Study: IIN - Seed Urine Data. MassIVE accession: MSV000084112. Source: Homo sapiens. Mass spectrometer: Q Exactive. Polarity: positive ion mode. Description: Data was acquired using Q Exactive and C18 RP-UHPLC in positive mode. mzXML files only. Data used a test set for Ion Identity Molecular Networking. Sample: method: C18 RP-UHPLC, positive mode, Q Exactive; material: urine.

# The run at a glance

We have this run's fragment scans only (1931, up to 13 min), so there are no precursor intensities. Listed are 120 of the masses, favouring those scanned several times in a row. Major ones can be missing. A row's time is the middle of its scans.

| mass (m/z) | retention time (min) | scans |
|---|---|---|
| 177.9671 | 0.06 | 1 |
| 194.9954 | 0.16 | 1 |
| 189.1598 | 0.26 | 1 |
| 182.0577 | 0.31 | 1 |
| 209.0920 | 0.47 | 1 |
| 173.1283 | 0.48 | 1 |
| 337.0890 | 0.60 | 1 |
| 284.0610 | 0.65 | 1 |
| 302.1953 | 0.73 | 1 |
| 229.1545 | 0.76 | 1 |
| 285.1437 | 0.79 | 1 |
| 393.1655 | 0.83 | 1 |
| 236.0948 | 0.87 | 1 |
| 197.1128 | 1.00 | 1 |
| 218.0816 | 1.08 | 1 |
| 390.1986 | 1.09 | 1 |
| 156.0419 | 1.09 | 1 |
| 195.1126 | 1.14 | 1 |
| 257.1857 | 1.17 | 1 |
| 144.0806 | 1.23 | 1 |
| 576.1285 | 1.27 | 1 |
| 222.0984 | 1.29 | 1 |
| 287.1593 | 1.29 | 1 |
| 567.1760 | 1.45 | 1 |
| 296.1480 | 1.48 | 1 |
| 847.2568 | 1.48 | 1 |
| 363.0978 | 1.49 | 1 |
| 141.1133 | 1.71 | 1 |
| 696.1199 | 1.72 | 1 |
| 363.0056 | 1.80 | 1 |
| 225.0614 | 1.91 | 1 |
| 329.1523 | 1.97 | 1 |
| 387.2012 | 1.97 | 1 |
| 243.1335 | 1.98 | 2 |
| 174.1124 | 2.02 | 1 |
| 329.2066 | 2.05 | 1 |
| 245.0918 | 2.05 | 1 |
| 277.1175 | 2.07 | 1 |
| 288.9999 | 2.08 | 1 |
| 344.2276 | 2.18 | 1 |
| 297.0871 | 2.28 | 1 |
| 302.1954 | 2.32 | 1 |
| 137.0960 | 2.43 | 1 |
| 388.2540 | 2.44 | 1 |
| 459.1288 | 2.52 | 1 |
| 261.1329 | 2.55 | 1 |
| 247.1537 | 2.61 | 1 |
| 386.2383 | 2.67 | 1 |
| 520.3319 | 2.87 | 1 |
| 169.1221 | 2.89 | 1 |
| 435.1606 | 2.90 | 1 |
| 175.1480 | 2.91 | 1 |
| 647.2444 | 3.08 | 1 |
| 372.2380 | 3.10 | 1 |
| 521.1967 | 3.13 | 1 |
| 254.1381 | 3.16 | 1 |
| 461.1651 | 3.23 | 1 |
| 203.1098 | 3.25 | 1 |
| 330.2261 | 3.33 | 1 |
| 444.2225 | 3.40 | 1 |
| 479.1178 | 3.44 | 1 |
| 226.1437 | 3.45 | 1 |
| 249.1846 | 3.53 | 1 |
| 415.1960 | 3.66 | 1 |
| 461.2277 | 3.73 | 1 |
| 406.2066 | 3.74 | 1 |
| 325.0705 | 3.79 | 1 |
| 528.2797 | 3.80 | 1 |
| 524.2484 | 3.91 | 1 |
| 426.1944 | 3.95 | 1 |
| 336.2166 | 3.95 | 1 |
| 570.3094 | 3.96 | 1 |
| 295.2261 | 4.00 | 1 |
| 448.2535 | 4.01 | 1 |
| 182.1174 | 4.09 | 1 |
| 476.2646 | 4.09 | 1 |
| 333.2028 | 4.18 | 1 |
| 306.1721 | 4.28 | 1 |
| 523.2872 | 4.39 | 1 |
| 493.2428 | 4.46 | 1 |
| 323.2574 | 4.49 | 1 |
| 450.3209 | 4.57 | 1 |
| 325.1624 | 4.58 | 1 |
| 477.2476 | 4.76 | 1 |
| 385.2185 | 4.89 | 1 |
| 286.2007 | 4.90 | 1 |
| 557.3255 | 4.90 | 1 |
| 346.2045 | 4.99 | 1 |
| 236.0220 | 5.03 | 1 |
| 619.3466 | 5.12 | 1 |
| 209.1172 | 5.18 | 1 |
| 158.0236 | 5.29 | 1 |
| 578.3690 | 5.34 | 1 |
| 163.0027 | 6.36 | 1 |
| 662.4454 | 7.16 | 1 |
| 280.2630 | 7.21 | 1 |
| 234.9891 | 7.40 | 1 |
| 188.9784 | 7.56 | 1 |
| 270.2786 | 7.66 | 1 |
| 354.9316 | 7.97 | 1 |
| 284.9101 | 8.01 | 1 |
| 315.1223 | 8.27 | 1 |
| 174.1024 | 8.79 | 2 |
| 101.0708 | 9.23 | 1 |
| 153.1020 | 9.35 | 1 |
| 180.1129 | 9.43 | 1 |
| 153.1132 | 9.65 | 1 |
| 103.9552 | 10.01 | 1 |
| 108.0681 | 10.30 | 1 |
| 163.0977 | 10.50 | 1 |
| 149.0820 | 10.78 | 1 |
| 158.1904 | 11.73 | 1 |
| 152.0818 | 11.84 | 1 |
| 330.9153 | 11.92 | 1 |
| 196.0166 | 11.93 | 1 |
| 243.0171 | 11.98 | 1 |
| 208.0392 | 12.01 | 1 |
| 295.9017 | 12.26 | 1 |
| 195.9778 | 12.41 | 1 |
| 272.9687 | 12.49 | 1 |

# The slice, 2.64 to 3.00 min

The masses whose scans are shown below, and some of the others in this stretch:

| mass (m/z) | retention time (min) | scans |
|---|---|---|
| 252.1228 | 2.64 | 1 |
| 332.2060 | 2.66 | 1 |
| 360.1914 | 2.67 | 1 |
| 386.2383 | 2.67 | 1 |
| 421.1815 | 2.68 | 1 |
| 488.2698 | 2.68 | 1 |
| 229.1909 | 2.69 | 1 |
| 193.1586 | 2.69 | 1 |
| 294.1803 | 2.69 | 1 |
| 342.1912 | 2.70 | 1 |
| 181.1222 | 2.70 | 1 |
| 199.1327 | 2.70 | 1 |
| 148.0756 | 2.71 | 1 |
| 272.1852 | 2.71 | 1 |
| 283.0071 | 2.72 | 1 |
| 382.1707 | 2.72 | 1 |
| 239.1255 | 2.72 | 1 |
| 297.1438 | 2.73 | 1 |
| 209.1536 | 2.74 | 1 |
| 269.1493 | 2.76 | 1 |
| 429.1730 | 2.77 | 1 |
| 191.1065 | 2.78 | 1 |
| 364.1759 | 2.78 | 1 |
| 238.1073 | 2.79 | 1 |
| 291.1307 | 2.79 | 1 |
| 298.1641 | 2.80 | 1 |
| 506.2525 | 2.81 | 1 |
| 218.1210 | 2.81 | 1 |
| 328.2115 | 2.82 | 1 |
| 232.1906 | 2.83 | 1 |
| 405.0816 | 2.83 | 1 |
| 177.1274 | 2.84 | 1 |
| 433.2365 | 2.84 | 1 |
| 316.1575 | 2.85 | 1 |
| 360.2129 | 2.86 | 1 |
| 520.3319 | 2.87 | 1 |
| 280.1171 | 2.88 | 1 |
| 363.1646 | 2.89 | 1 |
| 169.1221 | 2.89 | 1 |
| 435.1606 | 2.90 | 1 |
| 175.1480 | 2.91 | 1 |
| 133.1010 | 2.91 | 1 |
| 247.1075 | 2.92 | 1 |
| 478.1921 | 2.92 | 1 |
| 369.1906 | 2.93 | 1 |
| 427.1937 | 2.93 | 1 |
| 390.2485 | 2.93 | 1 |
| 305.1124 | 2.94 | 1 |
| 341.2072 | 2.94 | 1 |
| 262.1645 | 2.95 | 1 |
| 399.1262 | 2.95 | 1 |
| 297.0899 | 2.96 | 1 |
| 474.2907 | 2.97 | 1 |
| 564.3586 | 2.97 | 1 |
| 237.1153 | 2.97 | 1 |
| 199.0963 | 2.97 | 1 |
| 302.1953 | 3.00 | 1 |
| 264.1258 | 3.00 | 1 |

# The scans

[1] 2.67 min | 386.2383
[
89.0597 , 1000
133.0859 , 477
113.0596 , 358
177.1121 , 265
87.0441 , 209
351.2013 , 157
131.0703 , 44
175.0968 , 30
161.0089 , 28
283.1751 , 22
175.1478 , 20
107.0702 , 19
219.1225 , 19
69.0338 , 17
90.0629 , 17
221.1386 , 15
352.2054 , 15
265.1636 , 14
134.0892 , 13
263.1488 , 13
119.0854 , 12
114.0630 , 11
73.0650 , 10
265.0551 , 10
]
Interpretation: Ion C16H36NO9+, likely [M+NH4]+ of C16H32O9; structure open. (p = 0.98).
Fragment ions: 351.2013 C16H31O8+ loss of H2O + NH3; 177.1121 C8H17O4+; 133.0859 C6H13O3+; 131.0703 C6H11O3+; 113.0596 C6H9O2+; 89.0597 C4H9O2+; 87.0441 C4H7O2+

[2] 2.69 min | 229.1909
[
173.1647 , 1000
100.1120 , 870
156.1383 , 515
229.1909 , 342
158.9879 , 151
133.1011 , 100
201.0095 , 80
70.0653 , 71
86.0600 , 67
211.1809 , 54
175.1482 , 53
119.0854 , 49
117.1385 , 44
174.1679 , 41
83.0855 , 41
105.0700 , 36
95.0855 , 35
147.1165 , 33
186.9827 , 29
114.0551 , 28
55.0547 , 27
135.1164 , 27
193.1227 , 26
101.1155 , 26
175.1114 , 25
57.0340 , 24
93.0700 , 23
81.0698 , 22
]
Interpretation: [M+H]+ of C12H24N2O2, probably N-[6-(propanoylamino)hexyl]propanamide, CCC(=O)NCCCCCCNC(=O)CC. (p = 0.72).
Fragment ions: 229.1909 C12H25N2O2+ precursor; 211.1809 C12H23N2O+ loss of H2O; 173.1647 C9H21N2O+ from *NCCCCCCNC(=O)CC; 156.1383 C9H18NO+ from *CCCCCCNC(=O)CC; 133.1011 C10H13+; 119.0854 C9H11+; 117.1385 C6H17N2+; 100.1120 C6H14N+; 86.0600 C4H8NO+ from *CNC(=O)CC; 83.0855 C6H11+; 70.0653 C4H8N+
Possible structures for C12H24N2O2 [M+H]+ (probability): N-[6-(propanoylamino)hexyl]propanamide, CCC(=O)NCCCCCCNC(=O)CC, p=0.72; something else, p=0.28

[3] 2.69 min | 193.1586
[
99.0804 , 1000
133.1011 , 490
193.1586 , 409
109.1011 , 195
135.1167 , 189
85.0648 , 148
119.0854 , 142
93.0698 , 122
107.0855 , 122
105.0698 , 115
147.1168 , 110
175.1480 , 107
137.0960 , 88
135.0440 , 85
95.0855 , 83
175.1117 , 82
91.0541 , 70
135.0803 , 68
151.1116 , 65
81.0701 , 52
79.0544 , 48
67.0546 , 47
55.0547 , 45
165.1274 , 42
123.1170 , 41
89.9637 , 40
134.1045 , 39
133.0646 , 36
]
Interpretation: The ion is C13H21O+. (p = 1.00).
Fragment ions: 193.1586 C13H21O+ precursor; 175.1480 C13H19+ loss of H2O; 165.1274 C11H17O+ loss of C2H4; 151.1116 C10H15O+ loss of C3H6; 147.1168 C11H15+ loss of C2H6O; 137.0960 C9H13O+ loss of C4H8; 135.1167 C10H15+ loss of C3H6O; 135.0803 C9H11O+ loss of C4H10; 133.1011 C10H13+ loss of C3H8O; 123.1170 C9H15+ loss of C4H6O; 119.0854 C9H11+ loss of C4H10O; 109.1011 C8H13+ loss of C5H8O; 107.0855 C8H11+ loss of C5H10O; 105.0698 C8H9+ loss of C5H12O; 99.0804 C6H11O+ loss of C7H10; 95.0855 C7H11+ loss of C6H10O; 93.0698 C7H9+; 91.0541 C7H7+; 85.0648 C5H9O+; 81.0701 C6H9+; 79.0544 C6H7+; 67.0546 C5H7+; 55.0547 C4H7+

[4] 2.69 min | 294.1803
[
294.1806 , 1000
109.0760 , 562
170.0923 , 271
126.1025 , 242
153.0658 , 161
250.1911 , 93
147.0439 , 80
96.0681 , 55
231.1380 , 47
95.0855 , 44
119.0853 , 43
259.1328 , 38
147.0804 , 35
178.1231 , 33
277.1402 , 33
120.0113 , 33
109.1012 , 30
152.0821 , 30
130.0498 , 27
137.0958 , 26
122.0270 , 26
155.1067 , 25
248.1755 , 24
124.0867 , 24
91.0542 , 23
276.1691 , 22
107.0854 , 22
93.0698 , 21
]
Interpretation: Ion C15H24N3O3+, likely [M+H]+ of C15H23N3O3; structure open. (p = 0.73).
Fragment ions: 294.1806 C15H24N3O3+ precursor; 250.1911 C14H24N3O+ loss of CO2; 248.1755 C14H22N3O+ loss of CH2O2; 178.1231 C11H16NO+; 170.0923 C7H12N3O2+; 155.1067 C9H15O2+; 153.0658 C7H9N2O2+; 152.0821 C7H10N3O+; 147.0804 C10H11O+; 147.0439 C9H7O2+; 137.0958 C9H13O+; 130.0498 C5H8NO3+; 126.1025 C6H12N3+; 124.0867 C6H10N3+; 119.0853 C9H11+; 109.1012 C8H13+; 109.0760 C6H9N2+; 95.0855 C7H11+; 91.0542 C7H7+

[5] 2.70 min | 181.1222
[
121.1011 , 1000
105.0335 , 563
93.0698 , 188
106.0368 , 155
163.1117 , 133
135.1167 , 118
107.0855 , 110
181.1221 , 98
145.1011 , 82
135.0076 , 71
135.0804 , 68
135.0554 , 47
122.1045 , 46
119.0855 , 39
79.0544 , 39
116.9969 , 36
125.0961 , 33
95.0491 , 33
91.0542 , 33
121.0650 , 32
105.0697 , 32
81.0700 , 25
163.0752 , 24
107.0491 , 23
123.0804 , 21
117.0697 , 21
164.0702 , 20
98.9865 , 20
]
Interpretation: The ion is C11H17O2+. (p = 1.00).
Fragment ions: 181.1221 C11H17O2+ precursor; 163.1117 C11H15O+ loss of H2O; 145.1011 C11H13+ loss of 2 H2O; 135.1167 C10H15+ loss of CH2O2; 135.0804 C9H11O+ loss of C2H6O; 121.1011 C9H13+ loss of C2H4O2; 107.0855 C8H11+ loss of C3H6O2; 93.0698 C7H9+ loss of C4H8O2

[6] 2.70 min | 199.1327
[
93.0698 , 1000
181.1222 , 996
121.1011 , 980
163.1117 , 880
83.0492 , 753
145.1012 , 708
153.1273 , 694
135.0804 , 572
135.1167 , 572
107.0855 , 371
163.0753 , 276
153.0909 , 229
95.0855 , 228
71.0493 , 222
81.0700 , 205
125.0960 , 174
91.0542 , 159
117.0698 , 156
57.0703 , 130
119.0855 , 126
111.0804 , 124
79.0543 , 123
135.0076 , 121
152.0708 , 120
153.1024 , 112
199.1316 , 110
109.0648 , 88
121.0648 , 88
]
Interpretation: The ion is C11H19O3+. (p = 1.00).
Fragment ions: 199.1316 C11H19O3+ precursor; 181.1222 C11H17O2+ loss of H2O; 163.1117 C11H15O+ loss of 2 H2O; 153.1273 C10H17O+ loss of CH2O2; 153.0909 C9H13O2+ loss of C2H6O; 145.1012 C11H13+ loss of 3 H2O; 135.1167 C10H15+ loss of CH2O2 + H2O; 135.0804 C9H11O+; 125.0960 C8H13O+ loss of C3H6O2; 121.1011 C9H13+ loss of C2H6O3; 121.0648 C8H9O+; 119.0855 C9H11+; 117.0698 C9H9+; 111.0804 C7H11O+ loss of C4H8O2; 109.0648 C7H9O+ loss of C4H10O2; 107.0855 C8H11+ loss of C3H8O3; 95.0855 C7H11+; 93.0698 C7H9+; 91.0542 C7H7+; 83.0492 C5H7O+; 81.0700 C6H9+; 79.0543 C6H7+; 71.0493 C4H7O+; 57.0703 C4H9+

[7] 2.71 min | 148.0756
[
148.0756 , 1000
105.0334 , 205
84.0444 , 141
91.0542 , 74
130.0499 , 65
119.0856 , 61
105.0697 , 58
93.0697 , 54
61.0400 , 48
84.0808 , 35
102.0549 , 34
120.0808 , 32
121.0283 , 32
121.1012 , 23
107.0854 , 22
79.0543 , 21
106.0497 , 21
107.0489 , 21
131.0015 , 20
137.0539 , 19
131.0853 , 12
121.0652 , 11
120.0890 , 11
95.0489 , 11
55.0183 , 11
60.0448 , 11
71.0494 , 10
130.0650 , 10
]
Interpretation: Ion formula probably C9H10NO+. (p = 0.63).
Fragment ions: 148.0756 C9H10NO+ precursor; 130.0650 C9H8N+ loss of H2O; 121.0652 C8H9O+ loss of HCN; 120.0808 C8H10N+ loss of CO; 107.0489 C7H7O+ loss of C2H3N; 105.0697 C8H9+ loss of HNCO; 105.0334 C7H5O+ loss of C2H5N; 95.0489 C6H7O+ loss of C3H3N; 93.0697 C7H9+ loss of C2HNO; 91.0542 C7H7+ loss of C2H3NO; 84.0444 C4H6NO+ loss of C5H4; 79.0543 C6H7+ loss of C3H3NO; 71.0494 C4H7O+ loss of C5H3N; 60.0448 C2H6NO+ loss of C7H4; 55.0183 C3H3O+ loss of C6H7N

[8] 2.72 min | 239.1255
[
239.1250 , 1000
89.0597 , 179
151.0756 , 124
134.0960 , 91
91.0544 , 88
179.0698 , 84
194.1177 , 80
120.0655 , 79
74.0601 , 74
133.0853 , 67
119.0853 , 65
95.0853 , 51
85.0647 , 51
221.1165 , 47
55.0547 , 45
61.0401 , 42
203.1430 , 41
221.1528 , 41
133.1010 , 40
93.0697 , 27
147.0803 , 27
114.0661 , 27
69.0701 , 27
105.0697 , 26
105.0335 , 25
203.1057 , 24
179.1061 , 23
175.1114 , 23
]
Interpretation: Ion C11H20NaO4+, likely [M+Na]+ of C11H20O4; structure open. This ion alone may not settle the call. (p = 0.79).
Fragment ions: 239.1250 C11H20NaO4+ precursor; 179.1061 C11H15O2+; 151.0756 C9H11O2+; 147.0803 C10H11O+; 133.1010 C10H13+; 133.0853 C6H13O3+; 119.0853 C9H11+; 105.0697 C8H9+; 105.0335 C7H5O+; 95.0853 C7H11+; 93.0697 C7H9+; 91.0544 C7H7+; 89.0597 C4H9O2+; 85.0647 C5H9O+; 69.0701 C5H9+; 55.0547 C4H7+

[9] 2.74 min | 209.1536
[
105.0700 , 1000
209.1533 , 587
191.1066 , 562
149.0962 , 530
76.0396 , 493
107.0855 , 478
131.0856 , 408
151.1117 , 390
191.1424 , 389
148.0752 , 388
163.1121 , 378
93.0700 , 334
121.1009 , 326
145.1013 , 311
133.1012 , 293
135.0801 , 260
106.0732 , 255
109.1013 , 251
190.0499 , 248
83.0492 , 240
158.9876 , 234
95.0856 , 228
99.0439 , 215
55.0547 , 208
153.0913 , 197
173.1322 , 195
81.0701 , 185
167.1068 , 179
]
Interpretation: Ion C13H21O2+, likely [M+H]+ of C13H20O2; structure open. (p = 0.93).
Fragment ions: 209.1533 C13H21O2+ precursor; 191.1424 C13H19O+ loss of H2O; 173.1322 C13H17+ loss of 2 H2O; 167.1068 C10H15O2+ loss of C3H6; 163.1121 C11H15O+ loss of C2H6O; 153.0913 C9H13O2+ loss of C4H8; 151.1117 C10H15O+ loss of C3H6O; 149.0962 C10H13O+ loss of C3H8O; 145.1013 C11H13+; 135.0801 C9H11O+ loss of C4H10O; 133.1012 C10H13+ loss of C3H8O2; 131.0856 C10H11+; 121.1009 C9H13+ loss of C4H8O2; 109.1013 C8H13+; 107.0855 C8H11+; 105.0700 C8H9+; 99.0439 C5H7O2+; 95.0856 C7H11+; 93.0700 C7H9+; 83.0492 C5H7O+; 81.0701 C6H9+; 55.0547 C4H7+

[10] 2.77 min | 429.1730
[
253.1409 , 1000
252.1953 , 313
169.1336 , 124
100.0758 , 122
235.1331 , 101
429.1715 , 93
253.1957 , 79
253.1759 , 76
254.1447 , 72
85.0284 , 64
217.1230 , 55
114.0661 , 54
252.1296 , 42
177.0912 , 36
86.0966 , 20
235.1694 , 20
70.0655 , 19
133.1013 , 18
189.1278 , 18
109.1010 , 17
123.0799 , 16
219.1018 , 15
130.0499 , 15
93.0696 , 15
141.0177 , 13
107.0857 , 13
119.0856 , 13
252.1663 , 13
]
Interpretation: Ion formula probably C20H29O10+. A better scan would help confirm this. Some main peaks are unassigned, so the spectrum may be mixed.

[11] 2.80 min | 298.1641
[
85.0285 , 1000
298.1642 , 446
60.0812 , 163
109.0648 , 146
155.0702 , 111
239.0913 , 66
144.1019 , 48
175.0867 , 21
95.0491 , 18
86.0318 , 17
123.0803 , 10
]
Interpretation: The ion is C15H24NO5+. This ion alone may not settle the call. (p = 0.95).
Fragment ions: 298.1642 C15H24NO5+ precursor; 239.0913 C12H15O5+ loss of C3H9N; 155.0702 C8H11O3+; 144.1019 C7H14NO2+; 109.0648 C7H9O+; 85.0285 C4H5O2+; 60.0812 C3H10N+

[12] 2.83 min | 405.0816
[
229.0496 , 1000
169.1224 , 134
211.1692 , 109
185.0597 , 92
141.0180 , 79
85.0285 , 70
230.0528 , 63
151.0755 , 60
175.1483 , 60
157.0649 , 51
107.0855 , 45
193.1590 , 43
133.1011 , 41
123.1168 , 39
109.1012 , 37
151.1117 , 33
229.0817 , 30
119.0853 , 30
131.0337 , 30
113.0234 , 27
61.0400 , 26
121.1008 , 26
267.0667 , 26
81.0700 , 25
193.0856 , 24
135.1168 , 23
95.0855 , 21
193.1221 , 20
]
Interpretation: Ion C19H17O10+, likely [M+H]+ of C19H16O10; structure open. (p = 0.81).
Fragment ions: 229.0496 C13H9O4+; 185.0597 C12H9O2+; 157.0649 C11H9O+; 151.0755 C9H11O2+; 141.0180 C6H5O4+; 107.0855 C8H11+; 85.0285 C4H5O2+
Possible structures for C19H16O10 [M+H]+ (probability): O=C(O)C1OC(Oc2ccc3c(c2)oc(=O)c2cc(O)ccc23)C(O)C(O)C1O, p=0.14; O=C(O)C1OC(Oc2ccc3c(=O)oc4cc(O)ccc4c3c2)C(O)C(O)C1O, p=0.10; urolithin A 8-O-glucuronide, O=C(O)C1OC(Oc2ccc3c(c2)c(=O)oc2cc(O)ccc23)C(O)C(O)C1O, p=0.08; O=C(O)C1OC(Oc2ccc3c(c2)oc(=O)c2ccc(O)cc23)C(O)C(O)C1O, p=0.06; Euxanthic acid, O=C(O)C1OC(Oc2ccc3oc4cccc(O)c4c(=O)c3c2)C(O)C(O)C1O, p=0.04; something else, p=0.58

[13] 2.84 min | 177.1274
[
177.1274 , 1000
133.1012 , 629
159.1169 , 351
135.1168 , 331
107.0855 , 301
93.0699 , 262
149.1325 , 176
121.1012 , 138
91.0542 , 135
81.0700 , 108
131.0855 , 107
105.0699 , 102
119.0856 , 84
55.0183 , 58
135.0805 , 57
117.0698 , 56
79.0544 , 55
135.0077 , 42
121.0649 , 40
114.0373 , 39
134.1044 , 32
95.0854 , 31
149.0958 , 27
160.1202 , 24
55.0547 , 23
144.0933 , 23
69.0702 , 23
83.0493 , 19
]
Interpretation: The ion is C12H17O+. (p = 1.00).
Fragment ions: 177.1274 C12H17O+ precursor; 159.1169 C12H15+ loss of H2O; 149.1325 C11H17+ loss of CO; 149.0958 C10H13O+ loss of C2H4; 135.1168 C10H15+ loss of C2H2O; 135.0805 C9H11O+ loss of C3H6; 133.1012 C10H13+ loss of C2H4O; 131.0855 C10H11+ loss of C2H6O; 121.1012 C9H13+ loss of C3H4O; 121.0649 C8H9O+ loss of C4H8; 119.0856 C9H11+ loss of C3H6O; 117.0698 C9H9+ loss of C3H8O; 107.0855 C8H11+ loss of C4H6O; 105.0699 C8H9+ loss of C4H8O; 95.0854 C7H11+ loss of C5H6O; 93.0699 C7H9+ loss of C5H8O; 91.0542 C7H7+ loss of C5H10O; 81.0700 C6H9+ loss of C6H8O; 79.0544 C6H7+ loss of C6H10O; 55.0183 C3H3O+

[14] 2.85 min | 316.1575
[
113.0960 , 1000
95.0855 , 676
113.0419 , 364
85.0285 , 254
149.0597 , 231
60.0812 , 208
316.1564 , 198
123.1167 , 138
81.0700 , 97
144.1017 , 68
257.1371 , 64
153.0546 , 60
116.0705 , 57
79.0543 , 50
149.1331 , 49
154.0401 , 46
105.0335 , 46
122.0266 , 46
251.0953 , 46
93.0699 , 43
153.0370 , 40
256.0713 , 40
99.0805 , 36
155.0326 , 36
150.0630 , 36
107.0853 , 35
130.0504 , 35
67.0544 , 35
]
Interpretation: Ion formula probably C15H26NO4S+. (p = 0.57).
Fragment ions: 316.1564 C15H26NO4S+ precursor; 153.0546 C8H9O3+; 153.0370 C8H9OS+; 149.1331 C11H17+; 149.0597 C9H9O2+; 144.1017 C7H14NO2+; 123.1167 C9H15+; 122.0266 C3H8NO2S+; 116.0705 C5H10NO2+; 113.0960 C7H13O+; 113.0419 C6H9S+; 105.0335 C7H5O+; 95.0855 C7H11+; 93.0699 C7H9+; 85.0285 C4H5O2+; 81.0700 C6H9+; 79.0543 C6H7+; 60.0812 C3H10N+

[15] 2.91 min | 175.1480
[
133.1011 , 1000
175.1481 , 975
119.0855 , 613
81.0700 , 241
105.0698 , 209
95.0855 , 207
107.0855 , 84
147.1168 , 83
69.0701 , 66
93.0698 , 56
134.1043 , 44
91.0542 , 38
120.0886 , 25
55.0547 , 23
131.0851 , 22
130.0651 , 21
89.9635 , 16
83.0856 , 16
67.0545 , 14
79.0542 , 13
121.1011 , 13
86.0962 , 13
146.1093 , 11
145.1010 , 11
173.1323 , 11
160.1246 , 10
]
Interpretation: The ion is C13H19+. (p = 1.00).
Fragment ions: 175.1481 C13H19+ precursor; 147.1168 C11H15+ loss of C2H4; 133.1011 C10H13+ loss of C3H6; 119.0855 C9H11+ loss of C4H8; 107.0855 C8H11+ loss of C5H8; 105.0698 C8H9+ loss of C5H10; 95.0855 C7H11+ loss of C6H8; 93.0698 C7H9+ loss of C6H10; 81.0700 C6H9+ loss of C7H10; 69.0701 C5H9+
Possible structures for C13H20O [M+H-H2O]+ (probability): 2,5,5-trimethyl-1,3,6,7-tetrahydronaphthalen-2-ol, CC1(O)CC=C2C(=CCCC2(C)C)C1, p=0.12; CC1=CC2=CC(O)CC(C)(C)C2CC1 (in silico), p=0.03; something else, p=0.85

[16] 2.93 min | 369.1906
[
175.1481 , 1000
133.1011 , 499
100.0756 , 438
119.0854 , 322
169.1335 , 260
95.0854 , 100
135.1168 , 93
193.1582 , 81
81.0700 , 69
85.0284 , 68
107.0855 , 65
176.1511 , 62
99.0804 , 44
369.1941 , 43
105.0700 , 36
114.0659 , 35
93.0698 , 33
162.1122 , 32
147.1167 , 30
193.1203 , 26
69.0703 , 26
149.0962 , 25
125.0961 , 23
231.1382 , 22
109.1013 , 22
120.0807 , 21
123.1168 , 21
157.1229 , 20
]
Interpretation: Ion formula probably C19H29O7+. (p = 0.76).
Fragment ions: 369.1941 C19H29O7+ precursor; 193.1582 C13H21O+; 175.1481 C13H19+; 135.1168 C10H15+; 133.1011 C10H13+; 119.0854 C9H11+; 107.0855 C8H11+; 99.0804 C6H11O+; 95.0854 C7H11+; 85.0284 C4H5O2+; 81.0700 C6H9+

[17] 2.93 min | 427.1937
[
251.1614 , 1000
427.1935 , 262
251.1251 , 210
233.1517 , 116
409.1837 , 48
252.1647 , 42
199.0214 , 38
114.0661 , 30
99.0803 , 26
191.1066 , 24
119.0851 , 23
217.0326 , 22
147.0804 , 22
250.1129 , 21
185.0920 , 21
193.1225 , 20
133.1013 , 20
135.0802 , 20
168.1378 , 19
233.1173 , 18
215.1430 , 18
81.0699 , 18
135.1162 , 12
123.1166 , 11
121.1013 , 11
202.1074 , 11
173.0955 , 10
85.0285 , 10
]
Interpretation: Ion C19H32NaO9+, likely [M+Na]+ of C19H32O9; structure open. (p = 0.94).
Fragment ions: 427.1935 C19H32NaO9+ precursor; 409.1837 C19H30NaO8+ loss of H2O; 251.1614 C13H24NaO3+; 251.1251 C12H20NaO4+; 233.1517 C13H22NaO2+

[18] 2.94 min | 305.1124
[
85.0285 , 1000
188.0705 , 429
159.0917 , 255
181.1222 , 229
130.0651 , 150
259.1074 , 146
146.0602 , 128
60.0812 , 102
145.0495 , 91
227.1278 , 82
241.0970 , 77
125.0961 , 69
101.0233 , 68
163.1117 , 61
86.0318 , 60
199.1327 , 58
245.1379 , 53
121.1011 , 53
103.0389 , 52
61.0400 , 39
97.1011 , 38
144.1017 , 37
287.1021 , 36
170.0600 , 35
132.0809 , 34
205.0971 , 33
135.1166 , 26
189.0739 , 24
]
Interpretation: Ion C15H17N2O5+; neutral C15H16N2O5, RDBE 9; structure open.
Fragment ions: 259.1074 C14H15N2O3+ loss of CH2O2; 241.0970 C14H13N2O2+ loss of CH2O2 + H2O; 188.0705 C11H10NO2+; 163.1117 C11H15O+; 159.0917 C10H11N2+; 146.0602 C9H8NO+; 145.0495 C6H9O4+; 130.0651 C9H8N+; 125.0961 C8H13O+; 121.1011 C9H13+; 103.0389 C4H7O3+; 101.0233 C4H5O3+; 85.0285 C4H5O2+; 60.0812 C3H10N+

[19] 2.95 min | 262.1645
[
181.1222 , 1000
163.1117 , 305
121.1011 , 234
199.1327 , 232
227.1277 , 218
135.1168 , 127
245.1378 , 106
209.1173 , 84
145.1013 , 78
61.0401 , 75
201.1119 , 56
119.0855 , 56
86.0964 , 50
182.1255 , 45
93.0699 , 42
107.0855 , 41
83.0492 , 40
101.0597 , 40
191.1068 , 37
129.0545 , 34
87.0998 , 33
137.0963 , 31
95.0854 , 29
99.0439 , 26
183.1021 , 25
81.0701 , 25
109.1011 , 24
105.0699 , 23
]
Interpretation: Level 4: C12H20O5 | [M+NH4]+.
Fragment ions: 245.1378 C12H21O5+ loss of NH3; 227.1277 C12H19O4+ loss of H2O + NH3; 209.1173 C12H17O3+ loss of 2 H2O + NH3; 201.1119 C10H17O4+ loss of C2H7NO; 199.1327 C11H19O3+ loss of CH5NO2; 181.1222 C11H17O2+; 163.1117 C11H15O+; 145.1013 C11H13+; 135.1168 C10H15+; 121.1011 C9H13+; 119.0855 C9H11+; 107.0855 C8H11+; 93.0699 C7H9+; 83.0492 C5H7O+

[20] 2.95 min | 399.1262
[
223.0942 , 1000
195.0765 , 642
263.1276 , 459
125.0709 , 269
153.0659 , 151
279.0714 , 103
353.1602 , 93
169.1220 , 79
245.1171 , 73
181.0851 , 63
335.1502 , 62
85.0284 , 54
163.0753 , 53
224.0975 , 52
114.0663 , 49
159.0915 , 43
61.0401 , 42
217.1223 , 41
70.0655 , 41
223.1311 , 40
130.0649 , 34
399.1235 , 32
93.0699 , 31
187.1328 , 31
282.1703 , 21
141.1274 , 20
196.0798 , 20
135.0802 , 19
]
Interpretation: Ion C16H24NaO10+, likely [M+Na]+ of C16H24O10; structure open. A better scan would help confirm this. (p = 0.75).
Fragment ions: 399.1235 C16H24NaO10+ precursor; 279.0714 C10H15O9+; 263.1276 C15H19O4+; 245.1171 C15H17O3+; 223.0942 C10H16NaO4+; 217.1223 C14H17O2+; 181.0851 C10H13O3+; 169.1220 C10H17O2+; 163.0753 C10H11O2+; 85.0284 C4H5O2+

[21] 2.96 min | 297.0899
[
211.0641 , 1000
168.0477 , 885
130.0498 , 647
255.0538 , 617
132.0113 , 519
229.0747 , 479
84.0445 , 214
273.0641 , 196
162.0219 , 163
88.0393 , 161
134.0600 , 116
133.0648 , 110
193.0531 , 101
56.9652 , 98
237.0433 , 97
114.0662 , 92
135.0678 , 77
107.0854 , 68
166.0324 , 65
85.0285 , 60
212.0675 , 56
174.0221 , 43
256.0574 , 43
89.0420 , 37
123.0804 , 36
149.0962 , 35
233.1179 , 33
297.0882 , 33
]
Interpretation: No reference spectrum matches. Formula: undetermined. Precursor loses C5H7NO3 to 168.0477. Fragments with one fitting formula: 130.0498 C5H8NO3+, 114.0662 C4H8N3O+, 107.0854 C8H11+, 88.0393 C3H6NO2+, 85.0285 C4H5O2+, 84.0445 C4H6NO+. Often a marker: 84.0445 (glutamate or glutamine fragment); isomers are possible.

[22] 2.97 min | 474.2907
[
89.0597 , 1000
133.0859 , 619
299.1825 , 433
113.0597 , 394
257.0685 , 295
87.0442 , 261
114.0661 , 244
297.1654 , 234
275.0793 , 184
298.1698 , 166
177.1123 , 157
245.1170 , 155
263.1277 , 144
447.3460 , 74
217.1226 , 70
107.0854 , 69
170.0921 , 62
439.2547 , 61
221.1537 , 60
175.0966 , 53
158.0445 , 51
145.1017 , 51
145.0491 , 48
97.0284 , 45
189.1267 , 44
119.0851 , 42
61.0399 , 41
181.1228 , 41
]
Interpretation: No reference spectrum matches. Formula: undetermined. Fragments with one fitting formula: 170.0921 C7H12N3O2+, 145.1017 C11H13+, 133.0859 C6H13O3+, 114.0661 C4H8N3O+, 113.0597 C6H9O2+, 107.0854 C8H11+, 89.0597 C4H9O2+, 87.0442 C4H7O2+. Often a marker: 133.0859 (polyethylene glycol unit), 89.0597 (polyethylene glycol unit); isomers are possible.

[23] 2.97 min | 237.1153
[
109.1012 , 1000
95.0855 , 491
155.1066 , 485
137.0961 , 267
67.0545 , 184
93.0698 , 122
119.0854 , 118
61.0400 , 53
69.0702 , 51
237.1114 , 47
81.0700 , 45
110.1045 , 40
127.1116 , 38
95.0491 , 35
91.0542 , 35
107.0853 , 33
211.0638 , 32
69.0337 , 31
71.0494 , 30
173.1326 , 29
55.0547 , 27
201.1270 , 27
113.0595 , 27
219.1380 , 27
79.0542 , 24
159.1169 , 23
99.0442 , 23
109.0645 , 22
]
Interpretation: Ion C10H21O4S+, likely [M+H]+ of C10H20O4S; structure open. (p = 0.93).
Fragment ions: 155.1066 C9H15O2+; 137.0961 C9H13O+; 119.0854 C9H11+; 109.1012 C8H13+; 95.0855 C7H11+; 93.0698 C7H9+; 81.0700 C6H9+; 69.0702 C5H9+; 67.0545 C5H7+
Possible structures for C10H20O4S [M+H]+ (probability): C[S+]([O-])CCCCCCC(O)CC(=O)O (in silico), p=0.07; C[S+]([O-])CCCCCC(O)CCC(=O)O (in silico), p=0.04; something else, p=0.89

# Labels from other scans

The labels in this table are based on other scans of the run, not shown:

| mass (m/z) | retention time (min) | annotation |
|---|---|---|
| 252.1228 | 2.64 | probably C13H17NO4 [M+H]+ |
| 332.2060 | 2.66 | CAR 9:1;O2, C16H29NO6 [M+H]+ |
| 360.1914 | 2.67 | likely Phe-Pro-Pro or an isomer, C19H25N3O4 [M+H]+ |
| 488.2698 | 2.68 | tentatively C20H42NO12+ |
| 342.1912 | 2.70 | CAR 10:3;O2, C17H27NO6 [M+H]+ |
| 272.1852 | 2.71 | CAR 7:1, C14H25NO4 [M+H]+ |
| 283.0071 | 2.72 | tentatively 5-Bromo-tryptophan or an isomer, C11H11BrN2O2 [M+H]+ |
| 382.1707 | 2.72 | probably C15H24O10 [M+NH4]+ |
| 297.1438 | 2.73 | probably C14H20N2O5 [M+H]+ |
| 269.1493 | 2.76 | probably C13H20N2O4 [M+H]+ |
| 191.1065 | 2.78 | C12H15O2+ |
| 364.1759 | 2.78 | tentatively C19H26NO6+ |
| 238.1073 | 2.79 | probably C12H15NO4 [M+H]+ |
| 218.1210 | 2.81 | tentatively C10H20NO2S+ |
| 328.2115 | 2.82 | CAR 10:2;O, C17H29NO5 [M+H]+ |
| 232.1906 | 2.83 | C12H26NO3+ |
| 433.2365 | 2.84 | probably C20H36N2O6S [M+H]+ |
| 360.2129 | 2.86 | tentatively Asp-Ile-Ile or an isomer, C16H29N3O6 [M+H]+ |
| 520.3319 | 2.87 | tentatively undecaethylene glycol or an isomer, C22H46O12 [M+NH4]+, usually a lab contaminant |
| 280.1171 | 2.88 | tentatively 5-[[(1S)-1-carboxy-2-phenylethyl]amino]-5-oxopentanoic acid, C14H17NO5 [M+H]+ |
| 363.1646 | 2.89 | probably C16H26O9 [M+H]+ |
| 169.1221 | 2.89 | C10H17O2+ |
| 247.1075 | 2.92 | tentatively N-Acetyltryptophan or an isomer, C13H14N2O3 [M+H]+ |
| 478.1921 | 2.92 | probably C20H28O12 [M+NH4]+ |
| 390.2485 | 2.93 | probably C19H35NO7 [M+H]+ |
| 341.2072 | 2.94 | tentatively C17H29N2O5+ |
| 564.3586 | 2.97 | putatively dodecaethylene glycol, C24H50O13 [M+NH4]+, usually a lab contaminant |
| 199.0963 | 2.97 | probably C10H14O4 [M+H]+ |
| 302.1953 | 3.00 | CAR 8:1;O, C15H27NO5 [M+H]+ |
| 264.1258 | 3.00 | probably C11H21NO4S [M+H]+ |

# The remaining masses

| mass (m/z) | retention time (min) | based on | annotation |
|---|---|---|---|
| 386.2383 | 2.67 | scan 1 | probably C16H32O9 [M+NH4]+ |
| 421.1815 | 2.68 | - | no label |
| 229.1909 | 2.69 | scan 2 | likely N-[6-(propanoylamino)hexyl]propanamide, C12H24N2O2 [M+H]+ |
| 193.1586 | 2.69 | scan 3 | C13H21O+ |
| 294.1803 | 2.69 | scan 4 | probably C15H23N3O3 [M+H]+ |
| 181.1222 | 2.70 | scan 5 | C11H17O2+ |
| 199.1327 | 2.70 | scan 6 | C11H19O3+ |
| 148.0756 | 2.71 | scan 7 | tentatively C9H10NO+ |
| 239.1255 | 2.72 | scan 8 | probably C11H20O4 [M+Na]+ |
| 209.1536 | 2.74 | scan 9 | probably C13H20O2 [M+H]+ |
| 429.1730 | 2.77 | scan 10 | tentatively C20H29O10+ (the spectrum may be mixed) |
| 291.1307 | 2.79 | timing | probably [M+Na]+ of the molecule that gives 269.1493 (C13H20N2O4) |
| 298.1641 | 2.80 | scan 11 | probably C15H24NO5+ |
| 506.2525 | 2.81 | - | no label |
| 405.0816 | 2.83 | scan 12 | probably C19H16O10 [M+H]+ |
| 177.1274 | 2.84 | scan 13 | C12H17O+ |
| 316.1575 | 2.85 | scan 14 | tentatively C15H26NO4S+ |
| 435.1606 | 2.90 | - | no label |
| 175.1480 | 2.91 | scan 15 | C13H19+ |
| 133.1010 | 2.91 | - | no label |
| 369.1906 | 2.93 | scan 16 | tentatively C19H29O7+ |
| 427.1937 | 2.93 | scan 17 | probably C19H32O9 [M+Na]+ |
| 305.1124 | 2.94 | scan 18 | C15H17N2O5+ |
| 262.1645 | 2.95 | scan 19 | probably C12H20O5 [M+NH4]+ |
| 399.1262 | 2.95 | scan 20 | probably C16H24O10 [M+Na]+ |
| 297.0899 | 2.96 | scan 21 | no label |
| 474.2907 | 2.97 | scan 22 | no label |
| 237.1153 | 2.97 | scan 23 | probably C10H20O4S [M+H]+ |

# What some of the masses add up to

- At 2.76 min, 2 masses probably come from one molecule, C13H20N2O4: 269.1493 [M+H]+ and 291.1307 [M+Na]+.